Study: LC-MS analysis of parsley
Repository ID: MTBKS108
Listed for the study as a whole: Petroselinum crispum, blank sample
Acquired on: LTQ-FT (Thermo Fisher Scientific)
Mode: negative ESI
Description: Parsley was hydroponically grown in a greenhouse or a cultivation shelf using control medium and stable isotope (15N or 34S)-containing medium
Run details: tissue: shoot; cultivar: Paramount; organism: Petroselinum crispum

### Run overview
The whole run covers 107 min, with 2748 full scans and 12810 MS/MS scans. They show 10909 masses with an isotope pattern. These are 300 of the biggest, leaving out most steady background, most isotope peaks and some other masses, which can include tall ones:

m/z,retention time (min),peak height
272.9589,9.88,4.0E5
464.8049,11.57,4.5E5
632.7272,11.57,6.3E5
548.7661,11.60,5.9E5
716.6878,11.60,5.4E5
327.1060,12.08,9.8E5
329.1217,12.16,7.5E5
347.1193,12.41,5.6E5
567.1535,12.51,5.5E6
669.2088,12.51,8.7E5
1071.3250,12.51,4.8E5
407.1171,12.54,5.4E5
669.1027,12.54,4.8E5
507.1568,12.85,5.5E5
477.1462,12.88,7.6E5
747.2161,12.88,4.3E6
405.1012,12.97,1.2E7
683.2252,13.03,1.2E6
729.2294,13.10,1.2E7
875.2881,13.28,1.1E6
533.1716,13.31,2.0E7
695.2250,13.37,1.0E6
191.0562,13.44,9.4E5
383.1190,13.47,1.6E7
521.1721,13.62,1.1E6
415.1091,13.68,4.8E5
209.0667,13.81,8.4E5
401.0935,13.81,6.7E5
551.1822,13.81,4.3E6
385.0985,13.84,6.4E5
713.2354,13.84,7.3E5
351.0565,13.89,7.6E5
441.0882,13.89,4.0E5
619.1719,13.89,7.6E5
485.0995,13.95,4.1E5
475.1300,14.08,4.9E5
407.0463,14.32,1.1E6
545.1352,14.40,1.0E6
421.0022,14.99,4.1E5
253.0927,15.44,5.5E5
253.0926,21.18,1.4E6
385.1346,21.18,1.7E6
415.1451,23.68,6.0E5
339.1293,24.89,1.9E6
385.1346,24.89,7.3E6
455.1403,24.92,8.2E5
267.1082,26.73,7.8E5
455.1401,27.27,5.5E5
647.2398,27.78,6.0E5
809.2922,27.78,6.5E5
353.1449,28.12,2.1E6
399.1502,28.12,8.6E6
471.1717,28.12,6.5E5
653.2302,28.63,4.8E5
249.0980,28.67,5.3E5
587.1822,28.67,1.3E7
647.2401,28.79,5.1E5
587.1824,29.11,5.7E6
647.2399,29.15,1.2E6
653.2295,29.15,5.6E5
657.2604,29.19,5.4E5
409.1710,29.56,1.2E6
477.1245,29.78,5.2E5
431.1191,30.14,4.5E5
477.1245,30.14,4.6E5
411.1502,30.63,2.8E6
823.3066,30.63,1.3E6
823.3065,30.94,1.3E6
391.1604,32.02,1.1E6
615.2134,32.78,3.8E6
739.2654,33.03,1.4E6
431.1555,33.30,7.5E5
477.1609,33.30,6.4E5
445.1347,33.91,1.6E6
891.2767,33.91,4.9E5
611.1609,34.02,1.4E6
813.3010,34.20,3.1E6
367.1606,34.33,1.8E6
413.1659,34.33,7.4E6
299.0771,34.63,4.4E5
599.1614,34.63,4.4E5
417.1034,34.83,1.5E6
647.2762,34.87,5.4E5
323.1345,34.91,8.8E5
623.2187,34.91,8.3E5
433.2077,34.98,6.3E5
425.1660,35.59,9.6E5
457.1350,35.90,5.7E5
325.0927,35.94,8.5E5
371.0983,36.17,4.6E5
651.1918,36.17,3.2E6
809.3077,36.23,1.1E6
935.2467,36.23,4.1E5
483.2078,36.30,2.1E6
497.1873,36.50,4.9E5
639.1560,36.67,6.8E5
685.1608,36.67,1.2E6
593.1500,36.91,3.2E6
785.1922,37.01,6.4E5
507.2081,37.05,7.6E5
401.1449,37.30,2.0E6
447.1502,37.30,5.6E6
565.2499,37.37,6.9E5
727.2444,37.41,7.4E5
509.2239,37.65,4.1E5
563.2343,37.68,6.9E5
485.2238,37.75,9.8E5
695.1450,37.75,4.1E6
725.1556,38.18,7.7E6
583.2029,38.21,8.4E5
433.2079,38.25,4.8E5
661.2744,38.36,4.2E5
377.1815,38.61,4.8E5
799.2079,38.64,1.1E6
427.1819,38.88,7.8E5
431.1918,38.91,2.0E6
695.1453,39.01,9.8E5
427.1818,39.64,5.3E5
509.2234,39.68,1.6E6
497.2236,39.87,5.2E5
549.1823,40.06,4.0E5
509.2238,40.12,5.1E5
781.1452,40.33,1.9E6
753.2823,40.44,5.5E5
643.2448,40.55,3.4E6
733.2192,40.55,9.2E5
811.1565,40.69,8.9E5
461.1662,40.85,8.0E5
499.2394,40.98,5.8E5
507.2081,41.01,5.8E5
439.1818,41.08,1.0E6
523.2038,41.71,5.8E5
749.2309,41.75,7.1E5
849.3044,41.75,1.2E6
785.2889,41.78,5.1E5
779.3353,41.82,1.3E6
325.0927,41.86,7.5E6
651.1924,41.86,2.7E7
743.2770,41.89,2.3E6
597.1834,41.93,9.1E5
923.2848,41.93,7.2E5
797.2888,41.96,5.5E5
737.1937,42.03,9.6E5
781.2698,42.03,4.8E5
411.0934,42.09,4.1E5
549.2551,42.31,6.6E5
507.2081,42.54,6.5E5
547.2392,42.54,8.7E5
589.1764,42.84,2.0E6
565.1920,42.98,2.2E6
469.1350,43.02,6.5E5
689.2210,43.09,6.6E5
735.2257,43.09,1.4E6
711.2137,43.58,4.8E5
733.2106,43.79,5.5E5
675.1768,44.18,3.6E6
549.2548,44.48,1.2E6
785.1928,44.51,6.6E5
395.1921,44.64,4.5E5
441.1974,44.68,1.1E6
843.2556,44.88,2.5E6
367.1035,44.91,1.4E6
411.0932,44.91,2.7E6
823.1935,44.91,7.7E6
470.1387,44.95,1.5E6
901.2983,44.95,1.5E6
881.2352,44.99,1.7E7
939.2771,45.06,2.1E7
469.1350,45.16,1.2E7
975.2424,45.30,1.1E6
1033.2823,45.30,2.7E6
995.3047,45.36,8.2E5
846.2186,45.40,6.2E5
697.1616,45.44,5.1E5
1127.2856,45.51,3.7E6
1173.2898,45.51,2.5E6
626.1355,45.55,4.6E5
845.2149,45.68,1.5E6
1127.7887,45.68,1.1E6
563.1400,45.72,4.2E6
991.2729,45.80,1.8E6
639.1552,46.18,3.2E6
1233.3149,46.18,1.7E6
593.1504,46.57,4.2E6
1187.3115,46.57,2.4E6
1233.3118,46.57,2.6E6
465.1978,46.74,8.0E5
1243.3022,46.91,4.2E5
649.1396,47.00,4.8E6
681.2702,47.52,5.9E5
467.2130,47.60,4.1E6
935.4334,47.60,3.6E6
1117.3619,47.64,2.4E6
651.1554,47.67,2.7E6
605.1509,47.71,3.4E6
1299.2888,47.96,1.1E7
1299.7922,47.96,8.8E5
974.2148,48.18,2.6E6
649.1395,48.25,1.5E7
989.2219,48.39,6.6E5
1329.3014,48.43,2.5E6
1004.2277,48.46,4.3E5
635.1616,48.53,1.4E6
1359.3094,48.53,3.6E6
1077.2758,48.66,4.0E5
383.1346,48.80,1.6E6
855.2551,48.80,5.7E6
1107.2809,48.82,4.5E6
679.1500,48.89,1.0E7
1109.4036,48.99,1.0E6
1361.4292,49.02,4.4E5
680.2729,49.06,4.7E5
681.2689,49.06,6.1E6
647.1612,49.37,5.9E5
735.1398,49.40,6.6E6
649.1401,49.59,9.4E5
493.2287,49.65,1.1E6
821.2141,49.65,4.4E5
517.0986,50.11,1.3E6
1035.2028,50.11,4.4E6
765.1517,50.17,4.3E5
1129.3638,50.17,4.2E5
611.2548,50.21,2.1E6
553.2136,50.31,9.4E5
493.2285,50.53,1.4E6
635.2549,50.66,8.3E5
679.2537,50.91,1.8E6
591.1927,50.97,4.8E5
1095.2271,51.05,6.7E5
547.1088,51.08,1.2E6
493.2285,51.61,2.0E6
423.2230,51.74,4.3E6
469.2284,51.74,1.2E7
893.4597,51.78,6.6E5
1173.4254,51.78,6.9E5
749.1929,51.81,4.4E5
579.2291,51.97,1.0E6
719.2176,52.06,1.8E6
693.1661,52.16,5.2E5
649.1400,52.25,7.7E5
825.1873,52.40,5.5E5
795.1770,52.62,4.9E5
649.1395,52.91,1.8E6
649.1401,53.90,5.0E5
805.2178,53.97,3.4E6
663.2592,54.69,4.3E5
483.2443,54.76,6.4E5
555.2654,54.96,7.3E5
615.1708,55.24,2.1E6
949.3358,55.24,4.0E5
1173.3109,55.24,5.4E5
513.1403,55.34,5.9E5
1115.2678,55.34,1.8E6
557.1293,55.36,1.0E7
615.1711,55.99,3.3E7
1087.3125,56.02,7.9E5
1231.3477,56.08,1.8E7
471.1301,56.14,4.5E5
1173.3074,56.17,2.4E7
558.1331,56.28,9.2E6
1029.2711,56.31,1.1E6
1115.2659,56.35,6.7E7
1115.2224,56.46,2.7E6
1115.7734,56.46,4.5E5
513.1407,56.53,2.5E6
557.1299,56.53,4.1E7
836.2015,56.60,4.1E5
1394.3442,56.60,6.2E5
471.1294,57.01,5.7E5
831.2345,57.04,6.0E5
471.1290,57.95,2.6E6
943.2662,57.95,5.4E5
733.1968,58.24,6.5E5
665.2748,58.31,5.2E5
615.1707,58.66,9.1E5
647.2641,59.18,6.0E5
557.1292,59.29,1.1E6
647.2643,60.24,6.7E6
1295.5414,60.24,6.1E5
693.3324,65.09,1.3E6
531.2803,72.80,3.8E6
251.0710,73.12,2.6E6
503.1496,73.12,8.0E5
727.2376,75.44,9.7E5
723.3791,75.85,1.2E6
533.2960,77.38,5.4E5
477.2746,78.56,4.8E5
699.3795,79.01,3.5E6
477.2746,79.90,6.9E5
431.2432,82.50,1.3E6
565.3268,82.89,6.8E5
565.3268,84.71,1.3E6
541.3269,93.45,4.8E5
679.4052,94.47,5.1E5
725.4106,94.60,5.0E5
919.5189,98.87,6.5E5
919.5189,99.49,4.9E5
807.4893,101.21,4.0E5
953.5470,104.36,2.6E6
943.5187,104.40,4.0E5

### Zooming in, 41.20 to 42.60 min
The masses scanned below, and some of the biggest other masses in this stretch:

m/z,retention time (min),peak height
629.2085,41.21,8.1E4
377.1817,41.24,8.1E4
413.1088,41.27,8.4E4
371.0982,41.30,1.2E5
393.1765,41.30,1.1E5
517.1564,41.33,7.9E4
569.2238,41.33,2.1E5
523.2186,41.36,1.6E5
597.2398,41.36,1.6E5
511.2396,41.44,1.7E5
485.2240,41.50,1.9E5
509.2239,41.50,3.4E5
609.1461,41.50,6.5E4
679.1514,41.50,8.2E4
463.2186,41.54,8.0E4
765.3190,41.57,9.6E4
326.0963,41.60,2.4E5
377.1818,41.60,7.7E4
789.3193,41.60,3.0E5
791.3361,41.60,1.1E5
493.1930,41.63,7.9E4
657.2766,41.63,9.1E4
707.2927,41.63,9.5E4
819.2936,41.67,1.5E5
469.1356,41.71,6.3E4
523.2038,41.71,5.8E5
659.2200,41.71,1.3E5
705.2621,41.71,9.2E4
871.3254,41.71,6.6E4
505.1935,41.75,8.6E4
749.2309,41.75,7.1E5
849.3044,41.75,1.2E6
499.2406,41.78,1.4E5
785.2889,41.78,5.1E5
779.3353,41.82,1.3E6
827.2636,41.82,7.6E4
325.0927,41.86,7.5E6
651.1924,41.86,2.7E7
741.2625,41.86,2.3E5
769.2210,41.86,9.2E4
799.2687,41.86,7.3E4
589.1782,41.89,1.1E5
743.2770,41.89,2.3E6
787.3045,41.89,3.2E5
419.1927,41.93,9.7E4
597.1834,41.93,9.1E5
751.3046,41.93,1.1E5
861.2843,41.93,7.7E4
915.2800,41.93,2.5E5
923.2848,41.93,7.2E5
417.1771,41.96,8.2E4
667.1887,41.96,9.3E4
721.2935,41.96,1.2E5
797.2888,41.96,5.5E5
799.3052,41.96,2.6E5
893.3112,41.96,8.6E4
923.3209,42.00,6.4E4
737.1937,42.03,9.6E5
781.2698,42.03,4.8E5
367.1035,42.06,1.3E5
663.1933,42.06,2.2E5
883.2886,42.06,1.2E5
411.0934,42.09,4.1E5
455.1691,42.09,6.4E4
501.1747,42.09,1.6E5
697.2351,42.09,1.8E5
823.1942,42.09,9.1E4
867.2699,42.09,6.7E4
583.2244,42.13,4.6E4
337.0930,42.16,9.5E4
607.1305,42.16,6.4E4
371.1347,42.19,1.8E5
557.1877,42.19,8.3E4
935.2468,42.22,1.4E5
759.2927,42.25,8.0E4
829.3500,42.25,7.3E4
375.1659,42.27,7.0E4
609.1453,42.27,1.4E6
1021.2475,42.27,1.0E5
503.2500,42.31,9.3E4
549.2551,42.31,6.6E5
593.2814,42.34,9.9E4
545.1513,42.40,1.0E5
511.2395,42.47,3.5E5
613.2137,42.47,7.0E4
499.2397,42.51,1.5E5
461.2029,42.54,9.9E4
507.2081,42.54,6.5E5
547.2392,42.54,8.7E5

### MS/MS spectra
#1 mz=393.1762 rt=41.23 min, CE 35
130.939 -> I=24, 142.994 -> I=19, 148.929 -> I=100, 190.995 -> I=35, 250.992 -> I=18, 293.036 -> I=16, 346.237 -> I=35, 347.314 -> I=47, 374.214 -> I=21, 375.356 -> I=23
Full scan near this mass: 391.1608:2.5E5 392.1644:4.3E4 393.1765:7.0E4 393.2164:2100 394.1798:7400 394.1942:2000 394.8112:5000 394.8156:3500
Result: Tentative composition C17H29O10-. This ion alone may not settle the call. Some main peaks are unassigned, so the spectrum may be mixed.

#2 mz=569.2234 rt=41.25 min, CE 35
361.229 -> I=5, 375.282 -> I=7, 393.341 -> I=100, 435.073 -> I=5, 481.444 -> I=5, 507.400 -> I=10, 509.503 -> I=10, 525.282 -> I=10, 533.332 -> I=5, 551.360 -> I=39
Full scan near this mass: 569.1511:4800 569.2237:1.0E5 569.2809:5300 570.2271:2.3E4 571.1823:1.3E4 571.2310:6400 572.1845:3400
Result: Tentative composition C27H37O13-. This ion alone may not settle the call. Some main peaks are unassigned, so the spectrum may be mixed.

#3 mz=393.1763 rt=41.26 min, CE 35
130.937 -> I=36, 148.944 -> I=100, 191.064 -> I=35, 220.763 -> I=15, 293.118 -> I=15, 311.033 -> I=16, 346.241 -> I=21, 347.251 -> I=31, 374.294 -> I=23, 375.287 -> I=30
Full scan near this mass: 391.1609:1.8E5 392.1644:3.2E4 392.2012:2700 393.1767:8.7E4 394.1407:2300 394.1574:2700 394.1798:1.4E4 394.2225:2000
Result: Tentative composition C17H29O10-. This ion alone may not settle the call. Some main peaks are unassigned, so the spectrum may be mixed.

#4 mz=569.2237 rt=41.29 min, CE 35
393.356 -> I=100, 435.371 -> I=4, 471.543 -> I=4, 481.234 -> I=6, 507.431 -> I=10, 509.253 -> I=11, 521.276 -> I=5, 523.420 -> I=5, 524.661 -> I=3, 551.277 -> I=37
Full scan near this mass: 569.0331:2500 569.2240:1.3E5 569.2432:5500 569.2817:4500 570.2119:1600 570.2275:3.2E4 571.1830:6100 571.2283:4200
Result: Tentative composition C27H37O13-. This ion alone may not settle the call. Some main peaks are unassigned, so the spectrum may be mixed.

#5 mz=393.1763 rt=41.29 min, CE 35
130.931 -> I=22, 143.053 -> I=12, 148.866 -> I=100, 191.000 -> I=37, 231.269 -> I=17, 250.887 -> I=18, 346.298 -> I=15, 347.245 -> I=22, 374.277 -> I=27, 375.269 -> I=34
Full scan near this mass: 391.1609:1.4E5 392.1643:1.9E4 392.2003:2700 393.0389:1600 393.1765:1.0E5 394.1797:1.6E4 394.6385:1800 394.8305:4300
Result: Tentative composition C17H29O10-. This ion alone may not settle the call. Some main peaks are unassigned, so the spectrum may be mixed.

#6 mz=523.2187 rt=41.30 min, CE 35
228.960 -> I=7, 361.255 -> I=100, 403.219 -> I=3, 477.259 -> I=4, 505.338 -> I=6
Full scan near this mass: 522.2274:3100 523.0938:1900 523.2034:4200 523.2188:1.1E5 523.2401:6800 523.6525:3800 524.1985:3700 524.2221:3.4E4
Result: Tentative composition C26H35O11-. A better scan would help confirm this. Some main peaks are unassigned, so the spectrum may be mixed.

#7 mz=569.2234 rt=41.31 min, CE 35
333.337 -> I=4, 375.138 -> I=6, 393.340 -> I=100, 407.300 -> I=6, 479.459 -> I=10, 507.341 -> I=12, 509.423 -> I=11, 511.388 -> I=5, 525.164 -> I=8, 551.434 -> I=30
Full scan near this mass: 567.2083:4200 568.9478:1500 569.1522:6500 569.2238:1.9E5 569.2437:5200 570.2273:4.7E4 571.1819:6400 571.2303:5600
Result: Tentative composition C27H37O13-. This ion alone may not settle the call. Some main peaks are unassigned, so the spectrum may be mixed.

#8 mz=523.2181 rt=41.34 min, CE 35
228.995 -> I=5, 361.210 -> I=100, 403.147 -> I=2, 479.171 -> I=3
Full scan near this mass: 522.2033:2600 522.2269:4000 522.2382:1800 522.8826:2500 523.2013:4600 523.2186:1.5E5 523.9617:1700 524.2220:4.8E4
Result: Tentative composition C26H35O11-. A better scan would help confirm this.

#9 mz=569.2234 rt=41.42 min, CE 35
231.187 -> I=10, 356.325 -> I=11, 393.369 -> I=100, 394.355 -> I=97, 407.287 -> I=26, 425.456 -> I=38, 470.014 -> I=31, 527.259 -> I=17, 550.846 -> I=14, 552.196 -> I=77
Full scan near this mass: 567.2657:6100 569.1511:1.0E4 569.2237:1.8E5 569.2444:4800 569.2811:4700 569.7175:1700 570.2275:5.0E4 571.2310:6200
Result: Tentative composition C27H37O13-. This ion alone may not settle the call. Some main peaks are unassigned, so the spectrum may be mixed.

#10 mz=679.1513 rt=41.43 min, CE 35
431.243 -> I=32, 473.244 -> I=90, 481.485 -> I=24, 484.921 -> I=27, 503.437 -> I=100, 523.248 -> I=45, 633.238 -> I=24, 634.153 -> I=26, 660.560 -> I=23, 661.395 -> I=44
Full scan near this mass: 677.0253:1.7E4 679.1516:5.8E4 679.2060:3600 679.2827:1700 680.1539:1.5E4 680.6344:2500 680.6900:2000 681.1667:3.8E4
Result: Tentative composition C30H31O18-. Some main peaks are unassigned, so the spectrum may be mixed.

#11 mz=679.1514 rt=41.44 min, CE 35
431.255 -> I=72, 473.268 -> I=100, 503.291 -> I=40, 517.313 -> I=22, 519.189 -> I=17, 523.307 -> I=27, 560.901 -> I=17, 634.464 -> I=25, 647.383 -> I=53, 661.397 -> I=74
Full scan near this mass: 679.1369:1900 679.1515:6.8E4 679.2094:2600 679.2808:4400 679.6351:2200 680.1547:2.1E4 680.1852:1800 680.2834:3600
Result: Tentative composition C30H31O18-. Some main peaks are unassigned, so the spectrum may be mixed.

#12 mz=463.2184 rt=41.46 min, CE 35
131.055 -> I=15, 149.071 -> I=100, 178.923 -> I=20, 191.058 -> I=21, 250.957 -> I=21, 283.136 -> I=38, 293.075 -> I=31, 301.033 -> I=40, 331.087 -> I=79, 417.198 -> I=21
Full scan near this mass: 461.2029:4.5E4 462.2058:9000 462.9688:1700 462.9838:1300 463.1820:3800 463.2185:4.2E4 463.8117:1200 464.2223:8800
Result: Tentative composition C21H35O11-. A better scan would help confirm this. Some main peaks are unassigned, so the spectrum may be mixed.

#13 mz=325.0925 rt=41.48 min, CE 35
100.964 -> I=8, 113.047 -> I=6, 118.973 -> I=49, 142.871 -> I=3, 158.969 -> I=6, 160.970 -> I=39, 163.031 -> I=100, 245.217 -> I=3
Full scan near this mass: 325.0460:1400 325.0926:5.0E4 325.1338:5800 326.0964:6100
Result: Tentative composition C15H17O8-. A better scan would help confirm this. Some main peaks are unassigned, so the spectrum may be mixed.

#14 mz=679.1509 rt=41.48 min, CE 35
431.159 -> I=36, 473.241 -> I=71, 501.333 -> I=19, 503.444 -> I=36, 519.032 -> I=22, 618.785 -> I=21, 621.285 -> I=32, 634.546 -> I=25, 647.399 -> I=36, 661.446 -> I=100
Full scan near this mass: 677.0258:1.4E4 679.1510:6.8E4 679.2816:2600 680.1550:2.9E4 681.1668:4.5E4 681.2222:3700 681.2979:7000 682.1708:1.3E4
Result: Tentative composition C30H31O18-. Some main peaks are unassigned, so the spectrum may be mixed.

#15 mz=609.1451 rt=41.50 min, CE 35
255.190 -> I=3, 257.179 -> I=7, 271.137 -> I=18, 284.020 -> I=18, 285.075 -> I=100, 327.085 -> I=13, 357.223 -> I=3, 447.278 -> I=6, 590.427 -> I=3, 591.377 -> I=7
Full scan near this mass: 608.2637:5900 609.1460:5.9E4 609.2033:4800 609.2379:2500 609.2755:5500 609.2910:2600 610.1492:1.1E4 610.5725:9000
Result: Tentative composition C27H29O16-.

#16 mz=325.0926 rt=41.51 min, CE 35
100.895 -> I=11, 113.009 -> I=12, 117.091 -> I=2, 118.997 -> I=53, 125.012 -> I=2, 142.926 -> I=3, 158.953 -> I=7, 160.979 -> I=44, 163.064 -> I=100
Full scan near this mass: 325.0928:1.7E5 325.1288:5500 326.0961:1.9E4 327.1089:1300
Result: Tentative composition C15H17O8-. A better scan would help confirm this. Some main peaks are unassigned, so the spectrum may be mixed.

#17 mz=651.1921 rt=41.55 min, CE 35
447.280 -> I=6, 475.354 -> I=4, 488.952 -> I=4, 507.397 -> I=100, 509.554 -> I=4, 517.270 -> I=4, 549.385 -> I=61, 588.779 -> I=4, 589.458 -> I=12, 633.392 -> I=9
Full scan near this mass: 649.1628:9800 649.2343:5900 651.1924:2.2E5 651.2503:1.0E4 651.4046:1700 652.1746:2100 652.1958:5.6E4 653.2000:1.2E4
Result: Tentative composition C30H35O16-. A better scan would help confirm this. Some main peaks are unassigned, so the spectrum may be mixed.

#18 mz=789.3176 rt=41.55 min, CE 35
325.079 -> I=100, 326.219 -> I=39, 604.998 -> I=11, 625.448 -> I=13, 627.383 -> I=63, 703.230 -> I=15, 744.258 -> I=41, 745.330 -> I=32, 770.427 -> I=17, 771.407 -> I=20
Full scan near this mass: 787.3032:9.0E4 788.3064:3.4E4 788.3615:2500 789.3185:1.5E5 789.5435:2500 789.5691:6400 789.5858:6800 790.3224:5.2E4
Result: Losses from the precursor: CO2 to 745.330, C2H7N to 744.258. Formula: undetermined. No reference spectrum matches.

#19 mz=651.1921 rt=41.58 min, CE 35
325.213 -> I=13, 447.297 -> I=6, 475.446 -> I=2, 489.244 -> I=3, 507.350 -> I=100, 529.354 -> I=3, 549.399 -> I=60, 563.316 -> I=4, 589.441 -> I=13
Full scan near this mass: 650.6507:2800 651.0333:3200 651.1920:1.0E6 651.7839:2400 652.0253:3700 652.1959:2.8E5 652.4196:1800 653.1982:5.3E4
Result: Tentative composition C30H35O16-. A better scan would help confirm this. Some main peaks are unassigned, so the spectrum may be mixed.

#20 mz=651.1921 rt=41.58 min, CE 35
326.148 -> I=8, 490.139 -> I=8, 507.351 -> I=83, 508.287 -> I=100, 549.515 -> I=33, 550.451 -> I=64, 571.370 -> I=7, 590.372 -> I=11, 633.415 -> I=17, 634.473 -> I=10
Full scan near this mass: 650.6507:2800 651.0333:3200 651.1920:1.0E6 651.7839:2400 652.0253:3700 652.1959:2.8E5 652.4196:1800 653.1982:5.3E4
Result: Tentative composition C30H35O16-. A better scan would help confirm this. Some main peaks are unassigned, so the spectrum may be mixed.

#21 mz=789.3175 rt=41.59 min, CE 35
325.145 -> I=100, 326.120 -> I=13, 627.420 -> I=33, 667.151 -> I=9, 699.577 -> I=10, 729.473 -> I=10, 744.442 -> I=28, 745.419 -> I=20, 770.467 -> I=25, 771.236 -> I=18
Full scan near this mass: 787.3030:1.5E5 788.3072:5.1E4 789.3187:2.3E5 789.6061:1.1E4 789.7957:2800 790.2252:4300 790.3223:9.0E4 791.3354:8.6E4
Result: Tentative composition C36H53O19-. Some main peaks are unassigned, so the spectrum may be mixed.

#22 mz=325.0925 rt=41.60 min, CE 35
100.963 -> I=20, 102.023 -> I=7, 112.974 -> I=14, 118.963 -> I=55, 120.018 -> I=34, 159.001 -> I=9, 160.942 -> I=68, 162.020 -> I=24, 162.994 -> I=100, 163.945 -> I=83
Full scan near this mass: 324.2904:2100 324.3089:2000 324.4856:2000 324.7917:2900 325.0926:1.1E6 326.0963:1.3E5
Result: Tentative composition C15H17O8-. A better scan would help confirm this. Some main peaks are unassigned, so the spectrum may be mixed.

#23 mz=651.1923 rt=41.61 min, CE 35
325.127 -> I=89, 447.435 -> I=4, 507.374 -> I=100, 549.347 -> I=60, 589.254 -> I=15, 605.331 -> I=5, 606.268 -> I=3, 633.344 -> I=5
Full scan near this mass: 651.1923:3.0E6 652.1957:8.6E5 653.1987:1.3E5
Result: Tentative composition C30H35O16-. A better scan would help confirm this. Some main peaks are unassigned, so the spectrum may be mixed.

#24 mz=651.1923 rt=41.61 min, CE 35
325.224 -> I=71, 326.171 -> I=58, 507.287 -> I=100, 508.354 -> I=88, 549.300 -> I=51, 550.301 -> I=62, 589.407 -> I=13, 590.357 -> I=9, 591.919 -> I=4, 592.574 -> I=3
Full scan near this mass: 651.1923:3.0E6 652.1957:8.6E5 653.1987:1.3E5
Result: Tentative composition C30H35O16-. A better scan would help confirm this. Some main peaks are unassigned, so the spectrum may be mixed.

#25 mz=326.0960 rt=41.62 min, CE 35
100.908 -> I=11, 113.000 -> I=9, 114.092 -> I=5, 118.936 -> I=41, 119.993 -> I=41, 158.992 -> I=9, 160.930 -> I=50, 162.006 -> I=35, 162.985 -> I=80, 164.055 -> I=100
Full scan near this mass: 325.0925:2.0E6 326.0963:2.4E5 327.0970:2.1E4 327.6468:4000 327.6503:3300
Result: Tentative composition C15H17O8-. What was isolated is the M+1 isotope of that ion.

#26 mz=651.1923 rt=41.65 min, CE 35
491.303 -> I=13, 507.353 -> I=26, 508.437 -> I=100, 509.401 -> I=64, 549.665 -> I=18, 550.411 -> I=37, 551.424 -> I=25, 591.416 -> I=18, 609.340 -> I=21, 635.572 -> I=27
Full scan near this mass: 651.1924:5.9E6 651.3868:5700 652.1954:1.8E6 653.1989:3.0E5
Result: Tentative composition C30H35O16-. Some main peaks are unassigned, so the spectrum may be mixed.

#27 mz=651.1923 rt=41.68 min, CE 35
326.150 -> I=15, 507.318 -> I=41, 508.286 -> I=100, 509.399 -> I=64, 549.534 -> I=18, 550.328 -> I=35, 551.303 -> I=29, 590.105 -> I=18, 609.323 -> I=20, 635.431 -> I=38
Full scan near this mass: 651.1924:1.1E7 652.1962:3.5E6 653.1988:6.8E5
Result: Tentative composition C30H35O16-. A better scan would help confirm this. Some main peaks are unassigned, so the spectrum may be mixed.

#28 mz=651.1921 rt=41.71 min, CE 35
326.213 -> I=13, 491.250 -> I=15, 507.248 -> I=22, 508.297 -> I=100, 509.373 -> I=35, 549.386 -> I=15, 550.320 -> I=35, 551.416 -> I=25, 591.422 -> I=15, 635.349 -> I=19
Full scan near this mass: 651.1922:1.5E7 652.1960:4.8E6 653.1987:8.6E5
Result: Tentative composition C30H35O16-. Some main peaks are unassigned, so the spectrum may be mixed.

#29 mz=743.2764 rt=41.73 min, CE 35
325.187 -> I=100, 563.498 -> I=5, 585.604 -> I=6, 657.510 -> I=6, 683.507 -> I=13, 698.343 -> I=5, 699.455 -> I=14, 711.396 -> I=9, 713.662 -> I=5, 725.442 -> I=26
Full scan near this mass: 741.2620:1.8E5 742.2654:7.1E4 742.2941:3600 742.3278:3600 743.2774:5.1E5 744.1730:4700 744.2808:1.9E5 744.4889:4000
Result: Tentative composition C34H47O18-.
Peak assignments: 325.187 C14H29O8-

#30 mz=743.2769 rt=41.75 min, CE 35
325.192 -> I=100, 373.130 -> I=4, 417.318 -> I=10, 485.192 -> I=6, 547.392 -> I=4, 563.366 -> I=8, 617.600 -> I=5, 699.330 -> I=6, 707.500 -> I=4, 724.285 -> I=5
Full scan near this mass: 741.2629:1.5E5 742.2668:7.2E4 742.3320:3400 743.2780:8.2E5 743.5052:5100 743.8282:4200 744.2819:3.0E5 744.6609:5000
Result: Tentative composition C34H47O18-. A better scan would help confirm this. Some main peaks are unassigned, so the spectrum may be mixed.

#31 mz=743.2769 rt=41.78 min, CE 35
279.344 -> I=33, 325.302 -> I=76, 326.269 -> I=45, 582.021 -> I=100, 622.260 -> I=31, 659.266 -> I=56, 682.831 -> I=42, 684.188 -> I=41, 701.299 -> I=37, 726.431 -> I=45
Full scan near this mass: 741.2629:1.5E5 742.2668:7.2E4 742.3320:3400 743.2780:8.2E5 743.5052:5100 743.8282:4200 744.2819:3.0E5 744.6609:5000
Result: Tentative composition C34H47O18-. A better scan would help confirm this. Some main peaks are unassigned, so the spectrum may be mixed.

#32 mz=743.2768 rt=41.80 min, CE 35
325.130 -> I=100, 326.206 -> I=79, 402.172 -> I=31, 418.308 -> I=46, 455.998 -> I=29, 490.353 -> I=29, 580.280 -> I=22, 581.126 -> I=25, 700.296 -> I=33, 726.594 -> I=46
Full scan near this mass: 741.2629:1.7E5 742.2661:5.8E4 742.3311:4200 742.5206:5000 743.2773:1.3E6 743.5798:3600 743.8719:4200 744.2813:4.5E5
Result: Tentative composition C34H47O18-. A better scan would help confirm this.

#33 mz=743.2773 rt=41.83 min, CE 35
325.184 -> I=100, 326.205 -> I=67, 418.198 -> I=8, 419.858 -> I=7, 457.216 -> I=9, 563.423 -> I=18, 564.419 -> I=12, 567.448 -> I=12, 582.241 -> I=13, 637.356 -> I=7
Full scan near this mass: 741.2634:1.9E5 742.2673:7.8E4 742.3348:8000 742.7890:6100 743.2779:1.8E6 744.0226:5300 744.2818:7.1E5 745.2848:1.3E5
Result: Tentative composition C34H47O18-. A better scan would help confirm this.

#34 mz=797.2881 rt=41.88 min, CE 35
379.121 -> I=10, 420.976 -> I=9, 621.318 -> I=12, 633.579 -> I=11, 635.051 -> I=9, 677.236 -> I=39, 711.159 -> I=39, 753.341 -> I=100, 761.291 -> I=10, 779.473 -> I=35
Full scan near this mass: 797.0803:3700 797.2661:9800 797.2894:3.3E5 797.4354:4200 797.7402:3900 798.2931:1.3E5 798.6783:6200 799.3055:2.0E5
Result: Tentative composition C37H49O19-. Some main peaks are unassigned, so the spectrum may be mixed.

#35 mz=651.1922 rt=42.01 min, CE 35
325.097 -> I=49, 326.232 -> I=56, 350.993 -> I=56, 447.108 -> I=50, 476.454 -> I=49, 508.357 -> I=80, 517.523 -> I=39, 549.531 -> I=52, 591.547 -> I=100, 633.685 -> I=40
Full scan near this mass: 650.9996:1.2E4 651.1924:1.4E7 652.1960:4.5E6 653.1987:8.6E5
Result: Tentative composition C30H35O16-. Some main peaks are unassigned, so the spectrum may be mixed.

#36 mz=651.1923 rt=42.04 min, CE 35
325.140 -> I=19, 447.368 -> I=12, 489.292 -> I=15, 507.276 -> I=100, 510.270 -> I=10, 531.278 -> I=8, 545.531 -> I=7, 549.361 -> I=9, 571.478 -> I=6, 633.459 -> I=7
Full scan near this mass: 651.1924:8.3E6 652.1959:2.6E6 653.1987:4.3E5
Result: Tentative composition C30H35O16-. Some main peaks are unassigned, so the spectrum may be mixed.

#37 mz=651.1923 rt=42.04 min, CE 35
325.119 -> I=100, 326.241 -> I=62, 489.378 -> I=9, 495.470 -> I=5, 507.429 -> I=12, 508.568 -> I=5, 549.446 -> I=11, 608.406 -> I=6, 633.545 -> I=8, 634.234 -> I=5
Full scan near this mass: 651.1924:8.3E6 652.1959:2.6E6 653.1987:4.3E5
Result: Tentative composition C30H35O16-. A better scan would help confirm this. Some main peaks are unassigned, so the spectrum may be mixed.

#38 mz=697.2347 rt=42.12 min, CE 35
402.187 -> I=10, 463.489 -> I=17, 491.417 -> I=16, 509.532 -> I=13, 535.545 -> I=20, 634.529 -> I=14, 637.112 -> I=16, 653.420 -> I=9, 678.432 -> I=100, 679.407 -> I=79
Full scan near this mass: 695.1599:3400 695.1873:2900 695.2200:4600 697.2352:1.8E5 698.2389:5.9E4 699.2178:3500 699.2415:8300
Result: Tentative composition C32H41O17-. Some main peaks are unassigned, so the spectrum may be mixed.

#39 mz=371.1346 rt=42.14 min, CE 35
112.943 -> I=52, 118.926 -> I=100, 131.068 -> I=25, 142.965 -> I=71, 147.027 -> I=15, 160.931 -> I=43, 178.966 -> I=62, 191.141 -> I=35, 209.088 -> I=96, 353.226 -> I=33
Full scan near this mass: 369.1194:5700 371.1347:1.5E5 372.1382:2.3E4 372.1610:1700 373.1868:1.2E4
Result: Tentative composition C17H23O9-. Some main peaks are unassigned, so the spectrum may be mixed.

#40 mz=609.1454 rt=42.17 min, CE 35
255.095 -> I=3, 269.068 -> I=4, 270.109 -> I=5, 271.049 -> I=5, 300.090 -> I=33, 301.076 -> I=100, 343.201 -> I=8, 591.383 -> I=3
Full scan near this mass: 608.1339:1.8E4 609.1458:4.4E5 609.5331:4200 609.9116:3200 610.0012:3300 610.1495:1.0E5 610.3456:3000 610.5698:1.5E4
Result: Tentative composition C27H29O16-. A better scan would help confirm this.

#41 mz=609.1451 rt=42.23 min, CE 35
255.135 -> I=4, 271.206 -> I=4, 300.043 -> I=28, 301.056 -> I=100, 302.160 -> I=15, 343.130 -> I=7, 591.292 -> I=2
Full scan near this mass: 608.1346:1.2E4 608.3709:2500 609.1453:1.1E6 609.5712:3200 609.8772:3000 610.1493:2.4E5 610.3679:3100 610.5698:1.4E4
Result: The ion is C27H29O16-.
Peak assignments: 301.056 C12H13O9-

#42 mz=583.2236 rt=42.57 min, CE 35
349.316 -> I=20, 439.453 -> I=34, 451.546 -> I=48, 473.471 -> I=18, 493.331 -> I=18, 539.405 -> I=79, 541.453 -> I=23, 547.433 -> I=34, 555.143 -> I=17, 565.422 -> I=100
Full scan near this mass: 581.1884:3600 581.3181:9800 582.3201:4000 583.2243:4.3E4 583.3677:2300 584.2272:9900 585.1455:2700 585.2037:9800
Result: Tentative composition C24H39O16-. Some main peaks are unassigned, so the spectrum may be mixed.

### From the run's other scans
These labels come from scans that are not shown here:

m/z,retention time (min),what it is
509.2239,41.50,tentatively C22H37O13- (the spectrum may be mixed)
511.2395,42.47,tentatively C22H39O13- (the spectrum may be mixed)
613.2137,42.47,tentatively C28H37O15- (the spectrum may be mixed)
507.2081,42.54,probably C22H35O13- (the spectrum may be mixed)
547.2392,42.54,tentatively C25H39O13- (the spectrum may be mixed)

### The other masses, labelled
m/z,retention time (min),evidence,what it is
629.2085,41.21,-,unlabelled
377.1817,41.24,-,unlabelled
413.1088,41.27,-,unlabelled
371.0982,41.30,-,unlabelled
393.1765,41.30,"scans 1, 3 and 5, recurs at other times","tentatively C17H29O10- (the spectrum may be mixed) (perhaps background, or a peak's tail)"
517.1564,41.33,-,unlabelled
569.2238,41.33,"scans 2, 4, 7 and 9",tentatively C27H37O13- (the spectrum may be mixed)
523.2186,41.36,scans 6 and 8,tentatively C26H35O11- (the spectrum may be mixed)
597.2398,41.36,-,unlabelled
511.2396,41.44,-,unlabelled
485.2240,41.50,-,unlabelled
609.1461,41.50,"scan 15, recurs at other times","tentatively C27H29O16- (perhaps background, or a peak's tail)"
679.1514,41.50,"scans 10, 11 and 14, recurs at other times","tentatively C30H31O18- (the spectrum may be mixed) (perhaps background, or a peak's tail)"
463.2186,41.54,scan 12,tentatively C21H35O11- (the spectrum may be mixed)
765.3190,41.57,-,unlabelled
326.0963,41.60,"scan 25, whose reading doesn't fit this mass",unlabelled
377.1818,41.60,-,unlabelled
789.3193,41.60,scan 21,tentatively C36H53O19- (the spectrum may be mixed)
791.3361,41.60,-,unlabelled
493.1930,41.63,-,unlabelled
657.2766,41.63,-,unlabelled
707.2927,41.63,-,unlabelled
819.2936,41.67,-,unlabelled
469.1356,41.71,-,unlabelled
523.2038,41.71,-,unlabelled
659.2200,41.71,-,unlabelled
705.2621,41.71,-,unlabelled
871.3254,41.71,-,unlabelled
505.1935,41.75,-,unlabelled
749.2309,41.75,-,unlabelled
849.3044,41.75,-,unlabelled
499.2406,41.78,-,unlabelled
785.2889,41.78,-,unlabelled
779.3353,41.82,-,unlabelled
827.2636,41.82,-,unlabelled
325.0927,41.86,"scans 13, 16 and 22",tentatively C15H17O8- (the spectrum may be mixed)
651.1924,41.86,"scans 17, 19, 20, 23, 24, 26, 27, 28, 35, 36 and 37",tentatively C30H35O16- (the spectrum may be mixed)
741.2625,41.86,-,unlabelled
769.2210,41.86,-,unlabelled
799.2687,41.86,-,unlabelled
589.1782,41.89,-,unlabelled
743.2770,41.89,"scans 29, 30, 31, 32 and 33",tentatively C34H47O18-
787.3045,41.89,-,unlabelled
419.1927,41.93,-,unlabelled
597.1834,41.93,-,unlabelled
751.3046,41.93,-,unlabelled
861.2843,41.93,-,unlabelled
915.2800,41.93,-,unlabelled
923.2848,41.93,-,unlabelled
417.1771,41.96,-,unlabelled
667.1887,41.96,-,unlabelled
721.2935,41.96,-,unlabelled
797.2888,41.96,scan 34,tentatively C37H49O19- (the spectrum may be mixed)
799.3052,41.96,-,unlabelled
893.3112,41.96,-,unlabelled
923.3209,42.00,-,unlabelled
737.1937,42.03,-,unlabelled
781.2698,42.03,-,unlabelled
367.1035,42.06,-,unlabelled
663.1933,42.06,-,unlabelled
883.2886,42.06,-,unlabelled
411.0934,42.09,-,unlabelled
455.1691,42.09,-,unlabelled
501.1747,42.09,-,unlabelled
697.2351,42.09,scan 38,tentatively C32H41O17- (the spectrum may be mixed)
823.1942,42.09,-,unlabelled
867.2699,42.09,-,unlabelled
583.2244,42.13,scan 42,tentatively C24H39O16- (the spectrum may be mixed)
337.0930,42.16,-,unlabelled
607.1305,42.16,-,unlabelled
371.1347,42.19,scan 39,tentatively C17H23O9- (the spectrum may be mixed)
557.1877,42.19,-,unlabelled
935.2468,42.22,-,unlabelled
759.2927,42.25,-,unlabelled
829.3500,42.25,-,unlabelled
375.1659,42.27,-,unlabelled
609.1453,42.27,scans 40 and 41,tentatively C27H29O16-
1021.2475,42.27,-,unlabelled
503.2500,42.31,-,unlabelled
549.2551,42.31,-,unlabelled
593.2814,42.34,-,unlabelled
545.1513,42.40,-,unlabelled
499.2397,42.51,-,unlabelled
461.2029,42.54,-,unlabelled